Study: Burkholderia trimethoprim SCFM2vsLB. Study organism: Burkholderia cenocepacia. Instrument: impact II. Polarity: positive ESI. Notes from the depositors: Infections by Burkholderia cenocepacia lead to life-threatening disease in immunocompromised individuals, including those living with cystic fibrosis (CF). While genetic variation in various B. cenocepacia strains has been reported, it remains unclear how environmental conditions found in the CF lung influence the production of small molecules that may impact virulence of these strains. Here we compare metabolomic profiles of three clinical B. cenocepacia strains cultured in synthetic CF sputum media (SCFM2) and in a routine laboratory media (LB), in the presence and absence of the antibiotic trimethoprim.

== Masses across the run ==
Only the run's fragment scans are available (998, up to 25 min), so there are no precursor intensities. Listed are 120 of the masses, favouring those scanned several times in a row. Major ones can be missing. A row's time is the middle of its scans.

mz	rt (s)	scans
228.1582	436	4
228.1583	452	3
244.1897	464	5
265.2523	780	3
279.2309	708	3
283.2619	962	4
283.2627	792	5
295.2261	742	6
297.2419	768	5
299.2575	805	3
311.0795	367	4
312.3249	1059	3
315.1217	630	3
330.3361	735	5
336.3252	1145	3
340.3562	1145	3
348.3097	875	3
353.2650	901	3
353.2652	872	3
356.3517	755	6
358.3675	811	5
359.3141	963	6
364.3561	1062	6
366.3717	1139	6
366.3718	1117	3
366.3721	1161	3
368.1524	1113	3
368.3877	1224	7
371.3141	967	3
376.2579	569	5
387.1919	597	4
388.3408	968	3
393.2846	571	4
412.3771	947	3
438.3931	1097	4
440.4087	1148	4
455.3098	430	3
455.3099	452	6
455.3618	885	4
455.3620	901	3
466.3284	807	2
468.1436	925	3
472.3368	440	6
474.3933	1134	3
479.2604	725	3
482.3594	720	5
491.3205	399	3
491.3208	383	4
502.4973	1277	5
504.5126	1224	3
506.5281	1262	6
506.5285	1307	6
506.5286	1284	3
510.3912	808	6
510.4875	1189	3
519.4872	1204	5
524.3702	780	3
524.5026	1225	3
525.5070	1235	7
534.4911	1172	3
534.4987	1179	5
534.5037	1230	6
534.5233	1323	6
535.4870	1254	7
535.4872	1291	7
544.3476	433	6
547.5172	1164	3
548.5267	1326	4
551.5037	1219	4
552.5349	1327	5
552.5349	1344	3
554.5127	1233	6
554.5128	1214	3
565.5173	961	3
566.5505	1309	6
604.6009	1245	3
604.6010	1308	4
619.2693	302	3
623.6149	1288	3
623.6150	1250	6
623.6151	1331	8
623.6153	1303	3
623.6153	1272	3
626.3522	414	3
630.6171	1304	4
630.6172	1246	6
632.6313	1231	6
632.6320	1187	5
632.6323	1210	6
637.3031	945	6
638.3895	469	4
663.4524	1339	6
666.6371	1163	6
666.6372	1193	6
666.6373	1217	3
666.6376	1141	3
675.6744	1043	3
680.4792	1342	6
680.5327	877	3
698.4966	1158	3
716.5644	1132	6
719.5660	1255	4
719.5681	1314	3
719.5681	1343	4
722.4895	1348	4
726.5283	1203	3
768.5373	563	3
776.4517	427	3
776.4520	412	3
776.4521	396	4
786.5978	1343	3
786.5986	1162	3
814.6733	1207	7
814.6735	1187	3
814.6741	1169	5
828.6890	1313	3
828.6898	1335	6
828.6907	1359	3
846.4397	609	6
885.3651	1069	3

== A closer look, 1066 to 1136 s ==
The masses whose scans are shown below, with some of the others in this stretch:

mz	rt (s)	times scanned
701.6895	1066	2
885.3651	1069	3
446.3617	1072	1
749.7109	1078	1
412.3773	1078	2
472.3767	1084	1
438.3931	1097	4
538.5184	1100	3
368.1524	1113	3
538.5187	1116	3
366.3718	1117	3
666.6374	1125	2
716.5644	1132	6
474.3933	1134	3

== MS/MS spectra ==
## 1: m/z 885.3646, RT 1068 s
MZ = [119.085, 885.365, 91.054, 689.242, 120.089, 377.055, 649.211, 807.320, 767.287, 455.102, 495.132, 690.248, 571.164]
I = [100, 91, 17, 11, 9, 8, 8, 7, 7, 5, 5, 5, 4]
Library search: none. Formula: undetermined. By mass alone: 119.085 C9H11+, 91.054 C7H7+. Possible markers: 91.054 (benzyl or tropylium).

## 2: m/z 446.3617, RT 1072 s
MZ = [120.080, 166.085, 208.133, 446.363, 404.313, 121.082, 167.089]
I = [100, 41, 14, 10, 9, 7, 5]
[M+H]+ of C28H47NO3; a weak lead is 2-(nonadecanoylamino)-3-phenylpropanoic acid, CCCCCCCCCCCCCCCCCCC(=O)NC(Cc1ccccc1)C(=O)O or something close to it. The candidate was generated in silico.

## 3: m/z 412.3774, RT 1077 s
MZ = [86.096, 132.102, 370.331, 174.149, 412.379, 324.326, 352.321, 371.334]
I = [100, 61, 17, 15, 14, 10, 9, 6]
Composition C25H50NO3+; not identified further. Class: Carboxylic acids and derivatives.

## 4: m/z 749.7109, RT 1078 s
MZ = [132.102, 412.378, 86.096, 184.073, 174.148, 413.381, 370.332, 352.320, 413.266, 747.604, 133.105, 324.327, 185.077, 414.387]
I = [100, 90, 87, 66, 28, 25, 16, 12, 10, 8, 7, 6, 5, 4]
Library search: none. Ranked ion formulas (unconfirmed): C47H93N2O4+, score 0.76. Top candidate: [M+H]+ of C47H92N2O4. By mass alone: 132.102 C6H14NO2+, 86.096 C5H12N+.

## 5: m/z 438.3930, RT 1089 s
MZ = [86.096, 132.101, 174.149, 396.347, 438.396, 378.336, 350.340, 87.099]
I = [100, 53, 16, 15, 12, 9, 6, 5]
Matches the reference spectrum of FA 21:1 amide of leucine: C27H51NO3, ion [M+H]+.

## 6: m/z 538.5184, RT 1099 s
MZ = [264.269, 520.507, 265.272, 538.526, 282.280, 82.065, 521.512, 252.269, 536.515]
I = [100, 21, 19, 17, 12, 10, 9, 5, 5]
The fragments point to ceramide: Cer 18:1;O2/16:0, C34H67NO3, [M+H]+. Double-bond positions are not determined.

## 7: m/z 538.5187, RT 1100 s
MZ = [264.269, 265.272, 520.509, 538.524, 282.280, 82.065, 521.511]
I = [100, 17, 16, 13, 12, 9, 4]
Fragments are those of a ceramide. Mass fits Cer 18:1;O2/16:0, C34H67NO3, as [M+H]+.

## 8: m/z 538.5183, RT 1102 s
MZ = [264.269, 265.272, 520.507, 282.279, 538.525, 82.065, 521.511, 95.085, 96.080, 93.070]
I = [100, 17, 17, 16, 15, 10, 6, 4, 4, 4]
ceramide; Cer 18:1;O2/16:0; C34H67NO3; [M+H]+. Double-bond positions are not determined.

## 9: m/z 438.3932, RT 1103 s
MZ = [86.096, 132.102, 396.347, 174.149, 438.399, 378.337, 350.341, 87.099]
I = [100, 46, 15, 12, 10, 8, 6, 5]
C27H51NO3, seen as [M+H]+: FA 21:1 amide of leucine. The chain is known only by its carbons and double bonds.

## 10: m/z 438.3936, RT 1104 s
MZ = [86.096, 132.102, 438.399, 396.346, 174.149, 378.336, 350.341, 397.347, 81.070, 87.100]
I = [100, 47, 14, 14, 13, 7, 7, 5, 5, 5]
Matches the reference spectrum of FA 21:1 amide of leucine: C27H51NO3, ion [M+H]+.

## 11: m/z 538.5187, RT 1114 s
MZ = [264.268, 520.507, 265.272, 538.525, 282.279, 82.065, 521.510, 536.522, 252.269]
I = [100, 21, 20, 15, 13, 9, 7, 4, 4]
Cer 18:1;O2/16:0, C34H67NO3, [M+H]+; ceramide by its class-specific fragments. Double-bond positions are not determined.

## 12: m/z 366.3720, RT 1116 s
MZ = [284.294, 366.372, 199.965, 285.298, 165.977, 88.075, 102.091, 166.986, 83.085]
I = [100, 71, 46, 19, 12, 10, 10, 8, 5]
Likely formula C24H47NO ([M+H]+, ion C24H48NO+).
Candidates for C24H47NO [M+H]+, with the chance of each: N-cyclohexyloctadecanamide, CCCCCCCCCCCCCCCCCC(=O)NC1CCCCC1 (47%); not listed (53%)

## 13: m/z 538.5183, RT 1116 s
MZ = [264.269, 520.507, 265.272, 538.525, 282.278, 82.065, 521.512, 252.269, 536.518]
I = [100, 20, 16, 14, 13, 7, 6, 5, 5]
Lipid: Cer 18:1;O2/16:0 (C34H67NO3, [M+H]+).

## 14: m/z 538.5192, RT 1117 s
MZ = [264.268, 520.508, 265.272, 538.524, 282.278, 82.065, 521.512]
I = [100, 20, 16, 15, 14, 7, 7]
Cer 18:1;O2/16:0, C34H67NO3, [M+H]+; ceramide by its class-specific fragments.

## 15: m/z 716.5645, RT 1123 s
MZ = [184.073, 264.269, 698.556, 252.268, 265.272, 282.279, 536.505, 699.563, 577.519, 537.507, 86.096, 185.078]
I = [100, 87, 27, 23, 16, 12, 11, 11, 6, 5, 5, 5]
[M+H]+ of C40H77NO9. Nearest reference: HexCer 34:1;O3; the fit is partial.

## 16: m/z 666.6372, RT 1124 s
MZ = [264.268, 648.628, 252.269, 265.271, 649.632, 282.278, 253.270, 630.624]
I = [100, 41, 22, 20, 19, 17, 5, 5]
Likely formula C42H83NO4 ([M+H]+, ion C42H84NO4+).

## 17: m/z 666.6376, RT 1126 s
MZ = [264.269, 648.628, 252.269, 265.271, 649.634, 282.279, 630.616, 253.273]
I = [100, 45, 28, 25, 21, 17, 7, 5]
Likely formula C42H83NO4 ([M+H]+, ion C42H84NO4+).

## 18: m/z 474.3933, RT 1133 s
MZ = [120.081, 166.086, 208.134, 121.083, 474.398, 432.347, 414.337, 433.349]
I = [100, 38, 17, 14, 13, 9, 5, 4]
Likely formula C30H51NO3 ([M+H]+, ion C30H52NO3+).
Candidates for C30H51NO3 [M+H]+, with the chance of each: propan-2-yl (2S)-2-(octadecanoylamino)-3-phenylpropanoate, CCCCCCCCCCCCCCCCCC(=O)NC(Cc1ccccc1)C(=O)OC(C)C (17%); Phe-C21:0, CCCCCCCCCCCCCCCCCCCCC(=O)NC(Cc1ccccc1)C(=O)O (in silico) (3%); not listed (80%)

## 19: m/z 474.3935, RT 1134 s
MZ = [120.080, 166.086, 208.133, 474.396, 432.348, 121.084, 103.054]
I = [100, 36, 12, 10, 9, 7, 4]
Likely formula C30H51NO3 ([M+H]+, ion C30H52NO3+).
Candidates for C30H51NO3 [M+H]+, with the chance of each: propan-2-yl (2S)-2-(octadecanoylamino)-3-phenylpropanoate, CCCCCCCCCCCCCCCCCC(=O)NC(Cc1ccccc1)C(=O)OC(C)C (17%); Phe-C21:0, CCCCCCCCCCCCCCCCCCCCC(=O)NC(Cc1ccccc1)C(=O)O (in silico) (3%); not listed (80%)

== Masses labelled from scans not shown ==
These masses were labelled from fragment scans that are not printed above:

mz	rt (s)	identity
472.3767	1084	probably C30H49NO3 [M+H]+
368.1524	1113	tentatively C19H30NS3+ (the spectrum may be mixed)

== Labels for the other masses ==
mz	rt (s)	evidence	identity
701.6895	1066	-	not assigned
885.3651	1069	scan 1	not assigned
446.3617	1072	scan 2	tentatively 2-(nonadecanoylamino)-3-phenylpropanoic acid or an isomer, C28H47NO3 [M+H]+
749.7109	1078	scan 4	not assigned
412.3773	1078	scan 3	C25H50NO3+
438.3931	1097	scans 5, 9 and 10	putatively FA 21:1 amide of leucine, C27H51NO3 [M+H]+
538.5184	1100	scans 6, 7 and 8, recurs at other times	Cer 18:1;O2/16:0, C34H67NO3 [M+H]+ (perhaps background, or a peak's tail)
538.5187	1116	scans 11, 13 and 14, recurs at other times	Cer 18:1;O2/16:0, C34H67NO3 [M+H]+ (perhaps background, or a peak's tail)
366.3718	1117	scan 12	probably C24H47NO [M+H]+
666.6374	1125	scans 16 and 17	probably C42H83NO4 [M+H]+
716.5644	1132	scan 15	tentatively HexCer 34:1;O3 or an isomer, C40H77NO9 [M+H]+
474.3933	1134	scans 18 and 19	probably C30H51NO3 [M+H]+